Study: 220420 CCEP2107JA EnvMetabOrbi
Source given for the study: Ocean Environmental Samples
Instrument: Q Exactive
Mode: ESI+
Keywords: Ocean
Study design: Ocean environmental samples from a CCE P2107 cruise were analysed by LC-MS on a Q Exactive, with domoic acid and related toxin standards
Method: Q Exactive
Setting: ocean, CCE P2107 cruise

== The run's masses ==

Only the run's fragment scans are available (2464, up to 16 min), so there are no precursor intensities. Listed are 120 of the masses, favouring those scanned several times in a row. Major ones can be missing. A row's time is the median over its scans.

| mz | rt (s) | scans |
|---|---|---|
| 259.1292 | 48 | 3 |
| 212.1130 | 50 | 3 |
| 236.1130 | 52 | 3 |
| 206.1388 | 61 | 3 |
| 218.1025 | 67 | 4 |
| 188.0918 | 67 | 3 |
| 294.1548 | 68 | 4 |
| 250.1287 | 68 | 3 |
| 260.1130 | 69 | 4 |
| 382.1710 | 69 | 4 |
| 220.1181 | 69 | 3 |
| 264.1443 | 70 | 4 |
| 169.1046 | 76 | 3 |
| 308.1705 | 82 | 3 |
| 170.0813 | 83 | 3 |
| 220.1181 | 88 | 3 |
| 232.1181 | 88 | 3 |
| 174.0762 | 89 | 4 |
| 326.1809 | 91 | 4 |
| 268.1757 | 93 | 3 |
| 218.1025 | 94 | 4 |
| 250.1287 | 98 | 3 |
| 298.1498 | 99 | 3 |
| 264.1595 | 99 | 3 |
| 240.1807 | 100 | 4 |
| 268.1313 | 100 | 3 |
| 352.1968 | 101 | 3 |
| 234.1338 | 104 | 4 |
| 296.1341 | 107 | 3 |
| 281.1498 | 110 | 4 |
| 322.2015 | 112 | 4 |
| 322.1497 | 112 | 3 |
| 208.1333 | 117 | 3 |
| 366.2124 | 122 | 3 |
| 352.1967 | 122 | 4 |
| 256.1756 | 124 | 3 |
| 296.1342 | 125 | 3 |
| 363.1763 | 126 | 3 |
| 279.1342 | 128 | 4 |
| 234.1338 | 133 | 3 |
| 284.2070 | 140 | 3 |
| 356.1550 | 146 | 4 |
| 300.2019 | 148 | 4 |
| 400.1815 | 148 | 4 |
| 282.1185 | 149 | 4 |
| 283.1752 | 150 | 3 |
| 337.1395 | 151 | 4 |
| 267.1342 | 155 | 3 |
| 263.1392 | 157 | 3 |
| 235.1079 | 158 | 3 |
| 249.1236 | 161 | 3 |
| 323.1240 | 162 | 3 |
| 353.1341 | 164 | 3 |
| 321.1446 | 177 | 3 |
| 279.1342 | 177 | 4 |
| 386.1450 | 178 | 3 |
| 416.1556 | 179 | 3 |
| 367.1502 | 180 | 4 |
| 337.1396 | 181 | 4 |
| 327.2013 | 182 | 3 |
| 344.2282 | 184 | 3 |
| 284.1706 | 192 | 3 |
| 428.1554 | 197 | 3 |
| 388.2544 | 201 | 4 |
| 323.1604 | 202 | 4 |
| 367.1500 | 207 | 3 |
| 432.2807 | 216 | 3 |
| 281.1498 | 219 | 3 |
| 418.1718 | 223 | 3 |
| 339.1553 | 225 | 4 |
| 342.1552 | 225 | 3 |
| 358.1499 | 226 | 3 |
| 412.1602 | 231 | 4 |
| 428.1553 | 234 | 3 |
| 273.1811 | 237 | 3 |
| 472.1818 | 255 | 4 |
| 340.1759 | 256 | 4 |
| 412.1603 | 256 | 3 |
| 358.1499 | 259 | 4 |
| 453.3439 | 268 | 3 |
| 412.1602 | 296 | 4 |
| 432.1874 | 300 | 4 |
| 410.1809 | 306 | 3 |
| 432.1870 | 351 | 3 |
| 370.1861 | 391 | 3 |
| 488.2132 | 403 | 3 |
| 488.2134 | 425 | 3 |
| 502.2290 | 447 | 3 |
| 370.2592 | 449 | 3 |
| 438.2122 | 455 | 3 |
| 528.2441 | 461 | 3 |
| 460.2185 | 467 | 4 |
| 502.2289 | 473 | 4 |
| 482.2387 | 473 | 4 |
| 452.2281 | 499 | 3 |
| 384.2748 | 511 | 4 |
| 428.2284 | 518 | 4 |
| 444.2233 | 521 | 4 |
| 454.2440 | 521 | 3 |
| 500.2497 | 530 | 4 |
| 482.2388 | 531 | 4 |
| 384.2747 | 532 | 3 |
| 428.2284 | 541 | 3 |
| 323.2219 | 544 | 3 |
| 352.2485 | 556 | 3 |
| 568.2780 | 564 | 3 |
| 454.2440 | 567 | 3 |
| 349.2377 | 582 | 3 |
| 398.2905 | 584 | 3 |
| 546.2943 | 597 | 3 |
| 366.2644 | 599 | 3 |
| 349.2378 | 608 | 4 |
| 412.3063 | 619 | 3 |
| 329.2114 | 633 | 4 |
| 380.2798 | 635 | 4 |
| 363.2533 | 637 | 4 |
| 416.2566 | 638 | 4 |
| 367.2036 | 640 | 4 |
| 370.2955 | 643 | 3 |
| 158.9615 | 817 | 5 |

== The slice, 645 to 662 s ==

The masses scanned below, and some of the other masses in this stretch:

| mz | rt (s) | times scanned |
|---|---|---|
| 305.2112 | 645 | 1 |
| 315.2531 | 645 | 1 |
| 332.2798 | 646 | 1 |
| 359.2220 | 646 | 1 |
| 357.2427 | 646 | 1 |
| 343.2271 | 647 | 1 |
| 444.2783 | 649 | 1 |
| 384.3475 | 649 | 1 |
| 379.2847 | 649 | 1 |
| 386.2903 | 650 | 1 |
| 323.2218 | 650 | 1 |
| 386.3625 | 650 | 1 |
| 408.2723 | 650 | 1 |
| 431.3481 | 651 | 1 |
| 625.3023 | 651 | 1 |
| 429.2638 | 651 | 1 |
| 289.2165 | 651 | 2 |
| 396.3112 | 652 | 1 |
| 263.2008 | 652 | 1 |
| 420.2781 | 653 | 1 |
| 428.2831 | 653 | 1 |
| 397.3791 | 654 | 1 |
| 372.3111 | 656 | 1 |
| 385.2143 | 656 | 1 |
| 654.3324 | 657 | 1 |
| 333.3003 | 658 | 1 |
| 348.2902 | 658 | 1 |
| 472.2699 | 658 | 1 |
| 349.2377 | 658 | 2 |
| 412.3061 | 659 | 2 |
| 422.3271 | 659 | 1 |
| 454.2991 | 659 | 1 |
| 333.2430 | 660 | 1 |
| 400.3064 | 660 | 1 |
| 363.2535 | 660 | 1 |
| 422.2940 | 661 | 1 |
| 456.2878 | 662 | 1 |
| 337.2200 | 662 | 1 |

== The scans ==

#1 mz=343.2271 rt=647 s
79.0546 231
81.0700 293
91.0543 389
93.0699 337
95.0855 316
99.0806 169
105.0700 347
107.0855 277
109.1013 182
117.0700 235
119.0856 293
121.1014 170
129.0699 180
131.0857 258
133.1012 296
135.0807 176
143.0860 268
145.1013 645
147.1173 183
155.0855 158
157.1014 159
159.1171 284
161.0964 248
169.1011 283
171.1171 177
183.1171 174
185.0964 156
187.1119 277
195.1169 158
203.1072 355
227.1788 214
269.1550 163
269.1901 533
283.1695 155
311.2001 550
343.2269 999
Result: Ion formula C22H31O3+; adduct and structure open. Confidence 1.00.
Fragment ions:
79.0546 = C6H7+
81.0700 = C6H9+
91.0543 = C7H7+
93.0699 = C7H9+
95.0855 = C7H11+
99.0806 = C6H11O+
105.0700 = C8H9+
107.0855 = C8H11+
109.1013 = C8H13+
117.0700 = C9H9+
119.0856 = C9H11+
121.1014 = C9H13+
129.0699 = C10H9+
131.0857 = C10H11+
133.1012 = C10H13+
135.0807 = C9H11O+
143.0860 = C11H11+
145.1013 = C11H13+
147.1173 = C11H15+
155.0855 = C12H11+
157.1014 = C12H13+
159.1171 = C12H15+
161.0964 = C11H13O+
169.1011 = C13H13+
171.1171 = C13H15+
183.1171 = C14H15+
185.0964 = C13H13O+
187.1119 = C13H15O+
195.1169 = C15H15+
203.1072 = C13H15O2+
227.1788 = C17H23+
269.1901 = C19H25O+
283.1695 = C19H23O2+
311.2001 = C21H27O2+
343.2269 = C22H31O3+ (precursor)

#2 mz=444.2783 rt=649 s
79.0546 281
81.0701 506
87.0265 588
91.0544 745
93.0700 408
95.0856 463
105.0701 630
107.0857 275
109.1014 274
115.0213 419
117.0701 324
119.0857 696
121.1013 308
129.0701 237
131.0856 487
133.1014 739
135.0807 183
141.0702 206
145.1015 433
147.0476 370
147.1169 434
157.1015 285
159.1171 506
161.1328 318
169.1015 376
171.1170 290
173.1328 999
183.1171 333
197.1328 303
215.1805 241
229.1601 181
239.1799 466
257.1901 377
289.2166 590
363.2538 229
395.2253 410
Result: Tentative composition C23H42NO5S+. Confidence 0.75.
Fragment ions:
79.0546 = C6H7+
81.0701 = C6H9+
87.0265 = C4H7S+
91.0544 = C7H7+
93.0700 = C7H9+
95.0856 = C7H11+
105.0701 = C8H9+
107.0857 = C8H11+
109.1014 = C8H13+
115.0213 = C5H7OS+
117.0701 = C9H9+
119.0857 = C9H11+
121.1013 = C9H13+
129.0701 = C10H9+
131.0856 = C10H11+
133.1014 = C10H13+
135.0807 = C9H11O+
141.0702 = C11H9+
145.1015 = C11H13+
147.0476 = C6H11O2S+
147.1169 = C11H15+
157.1015 = C12H13+
159.1171 = C12H15+
161.1328 = C12H17+
169.1015 = C13H13+
171.1170 = C13H15+
173.1328 = C13H17+
183.1171 = C14H15+
197.1328 = C15H17+
215.1805 = C16H23+
239.1799 = C18H23+
289.2166 = C19H29O2+
363.2538 = C22H35O4+
395.2253 = C22H35O4S+

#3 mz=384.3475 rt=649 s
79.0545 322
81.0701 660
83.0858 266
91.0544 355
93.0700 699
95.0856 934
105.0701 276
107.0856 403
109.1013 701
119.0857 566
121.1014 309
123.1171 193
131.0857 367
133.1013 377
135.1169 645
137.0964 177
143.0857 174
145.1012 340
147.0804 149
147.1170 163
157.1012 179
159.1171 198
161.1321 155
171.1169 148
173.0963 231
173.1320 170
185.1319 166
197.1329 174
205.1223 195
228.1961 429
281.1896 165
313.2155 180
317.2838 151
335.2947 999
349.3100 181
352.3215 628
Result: Tentative composition C23H46NO3+. Confidence 0.88.
Fragment ions:
79.0545 = C6H7+
81.0701 = C6H9+
83.0858 = C6H11+
91.0544 = C7H7+
93.0700 = C7H9+
95.0856 = C7H11+
105.0701 = C8H9+
107.0856 = C8H11+
109.1013 = C8H13+
119.0857 = C9H11+
121.1014 = C9H13+
123.1171 = C9H15+
131.0857 = C10H11+
133.1013 = C10H13+
135.1169 = C10H15+
137.0964 = C9H13O+
143.0857 = C11H11+
145.1012 = C11H13+
147.0804 = C10H11O+
147.1170 = C11H15+
157.1012 = C12H13+
159.1171 = C12H15+
161.1321 = C12H17+
171.1169 = C13H15+
173.1320 = C13H17+
185.1319 = C14H17+
228.1961 = C13H26NO2+
317.2838 = C22H37O+
335.2947 = C22H39O2+
349.3100 = C23H41O2+
352.3215 = C22H42NO2+

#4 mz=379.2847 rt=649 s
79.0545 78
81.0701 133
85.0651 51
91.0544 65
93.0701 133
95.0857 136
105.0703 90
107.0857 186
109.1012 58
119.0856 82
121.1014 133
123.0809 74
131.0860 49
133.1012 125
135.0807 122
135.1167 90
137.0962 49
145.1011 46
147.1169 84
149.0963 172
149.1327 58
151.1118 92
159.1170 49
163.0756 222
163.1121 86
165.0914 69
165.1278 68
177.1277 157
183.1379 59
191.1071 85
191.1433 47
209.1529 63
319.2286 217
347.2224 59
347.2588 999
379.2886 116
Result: Ion formula C23H39O4+; adduct and structure open. Confidence 0.99.
Fragment ions:
79.0545 = C6H7+
81.0701 = C6H9+
85.0651 = C5H9O+
91.0544 = C7H7+
93.0701 = C7H9+
95.0857 = C7H11+
105.0703 = C8H9+
107.0857 = C8H11+
109.1012 = C8H13+
119.0856 = C9H11+
121.1014 = C9H13+
123.0809 = C8H11O+
131.0860 = C10H11+
133.1012 = C10H13+
135.0807 = C9H11O+
135.1167 = C10H15+
137.0962 = C9H13O+
145.1011 = C11H13+
147.1169 = C11H15+
149.0963 = C10H13O+
149.1327 = C11H17+
151.1118 = C10H15O+
159.1170 = C12H15+
163.0756 = C10H11O2+
163.1121 = C11H15O+
165.0914 = C10H13O2+
165.1278 = C11H17O+
177.1277 = C12H17O+
183.1379 = C11H19O2+
191.1071 = C12H15O2+
191.1433 = C13H19O+
209.1529 = C13H21O2+
347.2588 = C22H35O3+
379.2886 = C23H39O4+ (precursor)

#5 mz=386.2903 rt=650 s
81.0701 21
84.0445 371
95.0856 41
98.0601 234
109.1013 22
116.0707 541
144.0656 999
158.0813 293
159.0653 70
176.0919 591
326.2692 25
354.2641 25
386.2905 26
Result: Level 3: related to the [M+H]+ ion of aminoadipic-acid-C14:0, CCCCCCCCCCCCCC(=O)NC(CCCC(=O)O)C(=O)O, with +CH2 (+14.0157 Da). So [M+H]+ of C21H39NO5. Likely change: one more CH2 (methylated form or homolog).
Fragment ions:
81.0701 = C6H9+
84.0445 = C4H6NO+
95.0856 = C7H11+
98.0601 = C5H8NO+
109.1013 = C8H13+
116.0707 = C5H10NO2+
144.0656 = C6H10NO3+
158.0813 = C7H12NO3+
159.0653 = C7H11O4+
176.0919 = C7H14NO4+
326.2692 = C19H36NO3+
354.2641 = C20H36NO4+
386.2905 = C21H40NO5+ (precursor)

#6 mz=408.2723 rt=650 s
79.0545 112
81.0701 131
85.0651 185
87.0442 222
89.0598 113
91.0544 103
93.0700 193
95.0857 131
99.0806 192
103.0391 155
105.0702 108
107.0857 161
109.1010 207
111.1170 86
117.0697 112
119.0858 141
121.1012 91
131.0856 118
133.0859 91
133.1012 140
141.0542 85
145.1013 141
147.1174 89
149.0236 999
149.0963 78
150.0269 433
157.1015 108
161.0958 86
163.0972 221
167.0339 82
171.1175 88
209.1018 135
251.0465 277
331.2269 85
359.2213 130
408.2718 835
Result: Appears at about the same time as scan 5, and together they fit one molecule, C21H39NO5, as [M+H]+ there and [M+Na]+ here. The ion is then C21H39NNaO5+.
Fragment ions:
79.0545 = C6H7+
81.0701 = C6H9+
85.0651 = C5H9O+
87.0442 = C4H7O2+
91.0544 = C7H7+
93.0700 = C7H9+
95.0857 = C7H11+
99.0806 = C6H11O+
103.0391 = C4H7O3+
105.0702 = C8H9+
107.0857 = C8H11+
109.1010 = C8H13+
111.1170 = C8H15+
117.0697 = C9H9+
119.0858 = C9H11+
121.1012 = C9H13+
131.0856 = C10H11+
133.1012 = C10H13+
141.0542 = C7H9O3+
145.1013 = C11H13+
147.1174 = C11H15+
149.0236 = C8H5O3+
149.0963 = C10H13O+
157.1015 = C12H13+
161.0958 = C11H13O+
163.0972 = C7H15O4+
167.0339 = C8H7O4+
171.1175 = C13H15+
331.2269 = C21H31O3+
408.2718 = C21H39NNaO5+ (precursor)

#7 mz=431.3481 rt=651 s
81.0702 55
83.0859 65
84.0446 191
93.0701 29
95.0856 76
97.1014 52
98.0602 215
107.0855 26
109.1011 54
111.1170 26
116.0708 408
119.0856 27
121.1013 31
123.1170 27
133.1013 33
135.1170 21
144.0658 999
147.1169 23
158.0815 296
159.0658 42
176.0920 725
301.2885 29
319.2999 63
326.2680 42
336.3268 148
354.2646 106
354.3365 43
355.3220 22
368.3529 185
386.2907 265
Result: Likely formula C23H43NO5 ([M+NH4]+, ion C23H47N2O5+). Confidence 0.97. Class: Carboxylic acids and derivatives.
Fragment ions:
81.0702 = C6H9+
83.0859 = C6H11+
84.0446 = C4H6NO+
95.0856 = C7H11+
97.1014 = C7H13+
98.0602 = C5H8NO+
109.1011 = C8H13+
116.0708 = C5H10NO2+
144.0658 = C6H10NO3+
158.0815 = C7H12NO3+
159.0658 = C7H11O4+
176.0920 = C7H14NO4+
319.2999 = C22H39O+
336.3268 = C22H42NO+
354.2646 = C20H36NO4+
354.3365 = C22H44NO2+
386.2907 = C21H40NO5+

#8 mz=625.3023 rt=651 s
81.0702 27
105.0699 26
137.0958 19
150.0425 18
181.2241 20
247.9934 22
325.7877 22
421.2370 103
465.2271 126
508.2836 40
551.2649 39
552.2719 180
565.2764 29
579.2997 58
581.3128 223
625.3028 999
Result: Likely formula C36H40N4O6 ([M+H]+, ion C36H41N4O6+). Confidence 0.95. Class: Tetrapyrroles and derivatives.
Fragment ions:
81.0702 = C6H9+
105.0699 = C8H9+
137.0958 = C9H13O+
421.2370 = C27H33O4+
465.2271 = C28H33O6+
551.2649 = C33H35N4O4+
581.3128 = C35H41N4O4+
625.3028 = C36H41N4O6+ (precursor)
Possible structures for C36H40N4O6 [M+H]+ (probability):
0.22 C=Cc1c(C)c2cc3nc(c(CC(=O)OC)c4nc(cc5[nH]c(cc1[nH]2)c(C)c5CC)C(C)=C4C(=O)O)C(CCC(=O)OC)C3C
0.78 something else

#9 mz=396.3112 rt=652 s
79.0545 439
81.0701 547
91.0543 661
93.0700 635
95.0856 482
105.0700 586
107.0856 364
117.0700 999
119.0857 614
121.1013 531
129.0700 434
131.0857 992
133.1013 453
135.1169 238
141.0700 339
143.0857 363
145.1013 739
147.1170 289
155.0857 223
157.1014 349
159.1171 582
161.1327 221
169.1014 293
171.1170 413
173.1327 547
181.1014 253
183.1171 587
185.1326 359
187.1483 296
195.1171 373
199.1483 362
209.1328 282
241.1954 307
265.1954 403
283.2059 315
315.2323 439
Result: Ion formula C23H42NO4+; adduct and structure open. Confidence 0.99.
Fragment ions:
79.0545 = C6H7+
81.0701 = C6H9+
91.0543 = C7H7+
93.0700 = C7H9+
95.0856 = C7H11+
105.0700 = C8H9+
107.0856 = C8H11+
117.0700 = C9H9+
119.0857 = C9H11+
121.1013 = C9H13+
129.0700 = C10H9+
131.0857 = C10H11+
133.1013 = C10H13+
135.1169 = C10H15+
141.0700 = C11H9+
143.0857 = C11H11+
145.1013 = C11H13+
147.1170 = C11H15+
155.0857 = C12H11+
157.1014 = C12H13+
159.1171 = C12H15+
161.1327 = C12H17+
169.1014 = C13H13+
171.1170 = C13H15+
173.1327 = C13H17+
181.1014 = C14H13+
183.1171 = C14H15+
185.1326 = C14H17+
187.1483 = C14H19+
195.1171 = C15H15+
199.1483 = C15H19+
209.1328 = C16H17+
265.1954 = C20H25+
283.2059 = C20H27O+
315.2323 = C21H31O2+

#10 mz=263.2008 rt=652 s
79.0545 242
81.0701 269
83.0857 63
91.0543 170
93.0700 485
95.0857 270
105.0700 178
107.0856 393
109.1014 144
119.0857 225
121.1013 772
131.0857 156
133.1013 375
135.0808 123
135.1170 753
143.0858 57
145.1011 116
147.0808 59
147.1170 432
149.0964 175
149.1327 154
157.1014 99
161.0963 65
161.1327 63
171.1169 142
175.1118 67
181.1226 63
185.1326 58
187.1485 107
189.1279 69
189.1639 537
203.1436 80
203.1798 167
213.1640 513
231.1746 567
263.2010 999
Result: Ion formula C17H27O2+; adduct and structure open. Confidence 1.00.
Fragment ions:
79.0545 = C6H7+
81.0701 = C6H9+
83.0857 = C6H11+
91.0543 = C7H7+
93.0700 = C7H9+
95.0857 = C7H11+
105.0700 = C8H9+
107.0856 = C8H11+
109.1014 = C8H13+
119.0857 = C9H11+
121.1013 = C9H13+
131.0857 = C10H11+
133.1013 = C10H13+
135.0808 = C9H11O+
135.1170 = C10H15+
143.0858 = C11H11+
145.1011 = C11H13+
147.0808 = C10H11O+
147.1170 = C11H15+
149.0964 = C10H13O+
149.1327 = C11H17+
161.0963 = C11H13O+
161.1327 = C12H17+
175.1118 = C12H15O+
181.1226 = C11H17O2+
185.1326 = C14H17+
187.1485 = C14H19+
189.1279 = C13H17O+
189.1639 = C14H21+
203.1436 = C14H19O+
203.1798 = C15H23+
213.1640 = C16H21+
231.1746 = C16H23O+
263.2010 = C17H27O2+ (precursor)

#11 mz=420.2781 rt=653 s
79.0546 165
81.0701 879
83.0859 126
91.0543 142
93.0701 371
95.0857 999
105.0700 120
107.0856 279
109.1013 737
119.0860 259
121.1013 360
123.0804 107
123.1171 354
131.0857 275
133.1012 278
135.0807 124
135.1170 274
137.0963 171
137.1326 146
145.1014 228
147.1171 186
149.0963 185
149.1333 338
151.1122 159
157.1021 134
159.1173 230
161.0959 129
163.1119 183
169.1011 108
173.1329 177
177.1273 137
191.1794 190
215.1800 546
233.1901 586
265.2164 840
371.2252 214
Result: Likely formula C21H38O5S ([M+NH4]+, ion C21H42NO5S+). Confidence 0.90.
Fragment ions:
79.0546 = C6H7+
81.0701 = C6H9+
83.0859 = C6H11+
91.0543 = C7H7+
93.0701 = C7H9+
95.0857 = C7H11+
105.0700 = C8H9+
107.0856 = C8H11+
109.1013 = C8H13+
119.0860 = C9H11+
121.1013 = C9H13+
123.0804 = C8H11O+
123.1171 = C9H15+
131.0857 = C10H11+
133.1012 = C10H13+
135.0807 = C9H11O+
135.1170 = C10H15+
137.0963 = C9H13O+
137.1326 = C10H17+
145.1014 = C11H13+
147.1171 = C11H15+
149.0963 = C10H13O+
149.1333 = C11H17+
151.1122 = C10H15O+
157.1021 = C12H13+
159.1173 = C12H15+
161.0959 = C11H13O+
163.1119 = C11H15O+
169.1011 = C13H13+
173.1329 = C13H17+
177.1273 = C12H17O+
191.1794 = C14H23+
215.1800 = C16H23+
265.2164 = C17H29O2+
371.2252 = C20H35O4S+

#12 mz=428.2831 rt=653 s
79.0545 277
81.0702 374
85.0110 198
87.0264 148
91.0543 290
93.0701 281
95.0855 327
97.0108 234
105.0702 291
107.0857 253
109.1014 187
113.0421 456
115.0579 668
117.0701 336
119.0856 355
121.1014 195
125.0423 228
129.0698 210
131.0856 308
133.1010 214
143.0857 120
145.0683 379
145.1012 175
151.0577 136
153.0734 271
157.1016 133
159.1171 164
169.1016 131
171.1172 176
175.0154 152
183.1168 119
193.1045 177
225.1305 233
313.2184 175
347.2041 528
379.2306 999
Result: Likely formula C23H38O4S ([M+NH4]+, ion C23H42NO4S+). Confidence 0.95.
Fragment ions:
79.0545 = C6H7+
81.0702 = C6H9+
85.0110 = C4H5S+
87.0264 = C4H7S+
91.0543 = C7H7+
93.0701 = C7H9+
95.0855 = C7H11+
97.0108 = C5H5S+
105.0702 = C8H9+
107.0857 = C8H11+
109.1014 = C8H13+
113.0421 = C6H9S+
115.0579 = C6H11S+
117.0701 = C9H9+
119.0856 = C9H11+
121.1014 = C9H13+
125.0423 = C7H9S+
129.0698 = C10H9+
131.0856 = C10H11+
133.1010 = C10H13+
143.0857 = C11H11+
145.0683 = C7H13OS+
145.1012 = C11H13+
151.0577 = C9H11S+
153.0734 = C9H13S+
157.1016 = C12H13+
159.1171 = C12H15+
169.1016 = C13H13+
171.1172 = C13H15+
183.1168 = C14H15+
193.1045 = C12H17S+
225.1305 = C13H21OS+
347.2041 = C21H31O2S+
379.2306 = C22H35O3S+

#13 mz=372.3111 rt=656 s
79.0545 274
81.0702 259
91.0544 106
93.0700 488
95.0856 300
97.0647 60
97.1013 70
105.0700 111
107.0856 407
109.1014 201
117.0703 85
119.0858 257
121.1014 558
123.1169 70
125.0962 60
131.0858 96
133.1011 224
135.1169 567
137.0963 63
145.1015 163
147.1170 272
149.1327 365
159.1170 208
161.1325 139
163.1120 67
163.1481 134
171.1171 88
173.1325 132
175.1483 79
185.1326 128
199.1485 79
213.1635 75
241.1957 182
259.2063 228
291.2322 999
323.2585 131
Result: Ion formula C21H42NO4+; adduct and structure open. Confidence 0.99.
Fragment ions:
79.0545 = C6H7+
81.0702 = C6H9+
91.0544 = C7H7+
93.0700 = C7H9+
95.0856 = C7H11+
97.0647 = C6H9O+
97.1013 = C7H13+
105.0700 = C8H9+
107.0856 = C8H11+
109.1014 = C8H13+
117.0703 = C9H9+
119.0858 = C9H11+
121.1014 = C9H13+
123.1169 = C9H15+
125.0962 = C8H13O+
131.0858 = C10H11+
133.1011 = C10H13+
135.1169 = C10H15+
137.0963 = C9H13O+
145.1015 = C11H13+
147.1170 = C11H15+
149.1327 = C11H17+
159.1170 = C12H15+
161.1325 = C12H17+
163.1120 = C11H15O+
163.1481 = C12H19+
171.1171 = C13H15+
173.1325 = C13H17+
175.1483 = C13H19+
185.1326 = C14H17+
199.1485 = C15H19+
241.1957 = C18H25+
259.2063 = C18H27O+
291.2322 = C19H31O2+
323.2585 = C20H35O3+

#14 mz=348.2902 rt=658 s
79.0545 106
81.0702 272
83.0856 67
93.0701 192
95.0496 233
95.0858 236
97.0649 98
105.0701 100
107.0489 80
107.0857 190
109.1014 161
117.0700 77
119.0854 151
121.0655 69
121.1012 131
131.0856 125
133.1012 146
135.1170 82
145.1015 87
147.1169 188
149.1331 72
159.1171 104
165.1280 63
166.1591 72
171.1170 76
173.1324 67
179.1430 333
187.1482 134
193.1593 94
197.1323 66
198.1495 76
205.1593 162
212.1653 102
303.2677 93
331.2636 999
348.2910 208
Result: Ion formula C22H38NO2+; adduct and structure open. Confidence 0.99.
Fragment ions:
79.0545 = C6H7+
81.0702 = C6H9+
83.0856 = C6H11+
93.0701 = C7H9+
95.0496 = C6H7O+
95.0858 = C7H11+
97.0649 = C6H9O+
105.0701 = C8H9+
107.0489 = C7H7O+
107.0857 = C8H11+
109.1014 = C8H13+
117.0700 = C9H9+
119.0854 = C9H11+
121.0655 = C8H9O+
121.1012 = C9H13+
131.0856 = C10H11+
133.1012 = C10H13+
135.1170 = C10H15+
145.1015 = C11H13+
147.1169 = C11H15+
149.1331 = C11H17+
159.1171 = C12H15+
165.1280 = C11H17O+
166.1591 = C11H20N+
171.1170 = C13H15+
173.1324 = C13H17+
179.1430 = C12H19O+
187.1482 = C14H19+
193.1593 = C13H21O+
198.1495 = C11H20NO2+
205.1593 = C14H21O+
212.1653 = C12H22NO2+
303.2677 = C21H35O+
331.2636 = C22H35O2+
348.2910 = C22H38NO2+ (precursor)

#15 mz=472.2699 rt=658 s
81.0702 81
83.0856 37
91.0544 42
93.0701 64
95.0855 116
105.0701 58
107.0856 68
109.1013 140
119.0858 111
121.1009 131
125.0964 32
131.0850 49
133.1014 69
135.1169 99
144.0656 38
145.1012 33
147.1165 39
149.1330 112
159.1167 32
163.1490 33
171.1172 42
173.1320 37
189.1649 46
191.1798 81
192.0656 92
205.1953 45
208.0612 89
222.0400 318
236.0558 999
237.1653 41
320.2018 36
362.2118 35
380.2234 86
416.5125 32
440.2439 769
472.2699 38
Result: Likely formula C27H37NO6 ([M+H]+, ion C27H38NO6+). Confidence 0.86.
Fragment ions:
81.0702 = C6H9+
91.0544 = C7H7+
93.0701 = C7H9+
95.0855 = C7H11+
105.0701 = C8H9+
107.0856 = C8H11+
109.1013 = C8H13+
119.0858 = C9H11+
121.1009 = C9H13+
131.0850 = C10H11+
133.1014 = C10H13+
135.1169 = C10H15+
149.1330 = C11H17+
171.1172 = C13H15+
189.1649 = C14H21+
191.1798 = C14H23+
192.0656 = C10H10NO3+
205.1953 = C15H25+
208.0612 = C10H10NO4+
222.0400 = C10H8NO5+
236.0558 = C11H10NO5+
380.2234 = C24H30NO3+
440.2439 = C26H34NO5+
472.2699 = C27H38NO6+ (precursor)

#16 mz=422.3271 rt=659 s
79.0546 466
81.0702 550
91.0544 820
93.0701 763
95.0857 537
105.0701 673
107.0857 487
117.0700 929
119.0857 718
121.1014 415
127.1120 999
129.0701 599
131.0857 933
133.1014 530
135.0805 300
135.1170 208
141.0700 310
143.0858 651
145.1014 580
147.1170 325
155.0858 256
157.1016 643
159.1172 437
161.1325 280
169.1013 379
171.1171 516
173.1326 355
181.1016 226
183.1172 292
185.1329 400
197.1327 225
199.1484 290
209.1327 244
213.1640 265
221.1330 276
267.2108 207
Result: Likely formula C25H40O4 ([M+NH4]+, ion C25H44NO4+). Confidence 0.93.
Fragment ions:
79.0546 = C6H7+
81.0702 = C6H9+
91.0544 = C7H7+
93.0701 = C7H9+
95.0857 = C7H11+
105.0701 = C8H9+
107.0857 = C8H11+
117.0700 = C9H9+
119.0857 = C9H11+
121.1014 = C9H13+
127.1120 = C8H15O+
129.0701 = C10H9+
131.0857 = C10H11+
133.1014 = C10H13+
135.0805 = C9H11O+
135.1170 = C10H15+
141.0700 = C11H9+
143.0858 = C11H11+
145.1014 = C11H13+
147.1170 = C11H15+
155.0858 = C12H11+
157.1016 = C12H13+
159.1172 = C12H15+
161.1325 = C12H17+
169.1013 = C13H13+
171.1171 = C13H15+
173.1326 = C13H17+
181.1016 = C14H13+
183.1172 = C14H15+
185.1329 = C14H17+
197.1327 = C15H17+
199.1484 = C15H19+
209.1327 = C16H17+
213.1640 = C16H21+
221.1330 = C17H17+

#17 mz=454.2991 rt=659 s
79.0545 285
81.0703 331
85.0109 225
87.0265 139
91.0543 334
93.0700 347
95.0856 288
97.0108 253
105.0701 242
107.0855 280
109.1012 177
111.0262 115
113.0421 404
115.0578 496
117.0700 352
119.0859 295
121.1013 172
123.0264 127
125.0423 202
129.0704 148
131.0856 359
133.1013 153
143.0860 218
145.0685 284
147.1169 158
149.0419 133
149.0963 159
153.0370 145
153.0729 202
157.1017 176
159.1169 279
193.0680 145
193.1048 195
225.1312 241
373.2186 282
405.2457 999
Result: Tentative composition C25H44NO4S+. Confidence 0.80.
Fragment ions:
79.0545 = C6H7+
81.0703 = C6H9+
85.0109 = C4H5S+
87.0265 = C4H7S+
91.0543 = C7H7+
93.0700 = C7H9+
95.0856 = C7H11+
97.0108 = C5H5S+
105.0701 = C8H9+
107.0855 = C8H11+
109.1012 = C8H13+
111.0262 = C6H7S+
113.0421 = C6H9S+
115.0578 = C6H11S+
117.0700 = C9H9+
119.0859 = C9H11+
121.1013 = C9H13+
123.0264 = C7H7S+
125.0423 = C7H9S+
129.0704 = C10H9+
131.0856 = C10H11+
133.1013 = C10H13+
143.0860 = C11H11+
145.0685 = C7H13OS+
147.1169 = C11H15+
149.0419 = C9H9S+
149.0963 = C10H13O+
153.0370 = C8H9OS+
153.0729 = C9H13S+
157.1017 = C12H13+
159.1169 = C12H15+
193.0680 = C11H13OS+
193.1048 = C12H17S+
225.1312 = C13H21OS+
405.2457 = C24H37O3S+

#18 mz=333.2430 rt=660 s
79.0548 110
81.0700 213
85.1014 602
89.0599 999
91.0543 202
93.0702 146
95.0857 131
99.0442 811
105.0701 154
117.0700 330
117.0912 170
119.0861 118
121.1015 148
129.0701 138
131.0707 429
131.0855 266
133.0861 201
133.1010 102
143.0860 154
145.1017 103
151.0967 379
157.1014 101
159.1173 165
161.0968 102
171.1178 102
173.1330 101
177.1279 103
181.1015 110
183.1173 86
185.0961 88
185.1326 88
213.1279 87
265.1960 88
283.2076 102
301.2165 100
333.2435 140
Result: Ion formula C21H33O3+; adduct and structure open. Confidence 1.00.
Fragment ions:
79.0548 = C6H7+
81.0700 = C6H9+
85.1014 = C6H13+
91.0543 = C7H7+
93.0702 = C7H9+
95.0857 = C7H11+
99.0442 = C5H7O2+
105.0701 = C8H9+
117.0700 = C9H9+
117.0912 = C6H13O2+
119.0861 = C9H11+
121.1015 = C9H13+
129.0701 = C10H9+
131.0707 = C6H11O3+
131.0855 = C10H11+
133.1010 = C10H13+
143.0860 = C11H11+
145.1017 = C11H13+
157.1014 = C12H13+
159.1173 = C12H15+
161.0968 = C11H13O+
171.1178 = C13H15+
173.1330 = C13H17+
177.1279 = C12H17O+
181.1015 = C14H13+
183.1173 = C14H15+
185.1326 = C14H17+
265.1960 = C20H25+
301.2165 = C20H29O2+
333.2435 = C21H33O3+ (precursor)

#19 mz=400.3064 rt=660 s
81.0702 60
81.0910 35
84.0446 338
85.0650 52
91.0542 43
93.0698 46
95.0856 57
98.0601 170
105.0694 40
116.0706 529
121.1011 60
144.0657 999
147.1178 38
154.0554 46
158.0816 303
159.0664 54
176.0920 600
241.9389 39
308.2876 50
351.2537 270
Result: Likely formula C22H41NO5 ([M+H]+, ion C22H42NO5+). Confidence 0.97. Class: Carboxylic acids and derivatives.
Fragment ions:
81.0702 = C6H9+
84.0446 = C4H6NO+
85.0650 = C5H9O+
91.0542 = C7H7+
93.0698 = C7H9+
95.0856 = C7H11+
98.0601 = C5H8NO+
105.0694 = C8H9+
116.0706 = C5H10NO2+
121.1011 = C9H13+
144.0657 = C6H10NO3+
158.0816 = C7H12NO3+
176.0920 = C7H14NO4+
351.2537 = C21H35O4+

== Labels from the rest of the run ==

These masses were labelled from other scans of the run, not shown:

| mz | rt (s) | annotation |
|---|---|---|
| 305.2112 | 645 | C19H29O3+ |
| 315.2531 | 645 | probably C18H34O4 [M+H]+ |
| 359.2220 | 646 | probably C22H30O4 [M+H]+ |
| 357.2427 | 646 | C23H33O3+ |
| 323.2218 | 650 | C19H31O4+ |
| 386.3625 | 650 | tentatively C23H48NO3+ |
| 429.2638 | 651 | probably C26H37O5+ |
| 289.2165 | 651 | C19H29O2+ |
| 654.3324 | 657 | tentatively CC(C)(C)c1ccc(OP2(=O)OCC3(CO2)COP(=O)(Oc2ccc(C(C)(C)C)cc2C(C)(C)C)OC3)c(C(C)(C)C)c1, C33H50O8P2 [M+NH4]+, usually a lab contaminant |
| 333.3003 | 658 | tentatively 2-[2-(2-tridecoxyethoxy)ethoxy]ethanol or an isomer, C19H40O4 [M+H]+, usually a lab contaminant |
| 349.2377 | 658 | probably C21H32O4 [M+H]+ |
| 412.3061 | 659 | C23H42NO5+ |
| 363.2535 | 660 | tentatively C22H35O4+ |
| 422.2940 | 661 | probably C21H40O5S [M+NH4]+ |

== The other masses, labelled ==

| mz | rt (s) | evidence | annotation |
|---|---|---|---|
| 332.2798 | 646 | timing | probably [M+NH4]+ of the molecule that gives 315.2531 (C18H34O4) |
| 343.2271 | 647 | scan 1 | C22H31O3+ |
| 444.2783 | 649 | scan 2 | tentatively C23H42NO5S+ |
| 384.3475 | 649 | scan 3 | tentatively C23H46NO3+ |
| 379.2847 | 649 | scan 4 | C23H39O4+ |
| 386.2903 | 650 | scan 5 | probably C21H39NO5 [M+H]+ |
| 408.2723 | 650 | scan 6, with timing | probably [M+Na]+ of the molecule that gives 386.2903 (C21H39NO5) |
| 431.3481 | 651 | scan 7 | probably C23H43NO5 [M+NH4]+ |
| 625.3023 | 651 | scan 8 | probably C36H40N4O6 [M+H]+ |
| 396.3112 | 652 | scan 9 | C23H42NO4+ |
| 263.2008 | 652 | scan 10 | C17H27O2+ |
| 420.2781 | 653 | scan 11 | probably C21H38O5S [M+NH4]+ |
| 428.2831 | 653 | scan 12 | probably C23H38O4S [M+NH4]+ |
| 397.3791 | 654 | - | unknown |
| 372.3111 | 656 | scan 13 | C21H42NO4+ |
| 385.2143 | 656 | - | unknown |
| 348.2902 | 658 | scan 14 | C22H38NO2+ |
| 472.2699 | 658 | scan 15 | probably C27H37NO6 [M+H]+ |
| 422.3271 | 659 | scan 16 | probably C25H40O4 [M+NH4]+ |
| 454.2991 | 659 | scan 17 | tentatively C25H44NO4S+ |
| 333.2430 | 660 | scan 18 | C21H33O3+ |
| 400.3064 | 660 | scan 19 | probably C22H41NO5 [M+H]+ |
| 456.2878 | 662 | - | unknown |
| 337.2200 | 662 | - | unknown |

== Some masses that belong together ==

- At 645 s, 2 masses probably come from one molecule, C18H34O4: 315.2531 [M+H]+ and 332.2798 [M+NH4]+.
- At 650 s, 2 masses probably come from one molecule, C21H39NO5: 386.2903 [M+H]+ and 408.2723 [M+Na]+.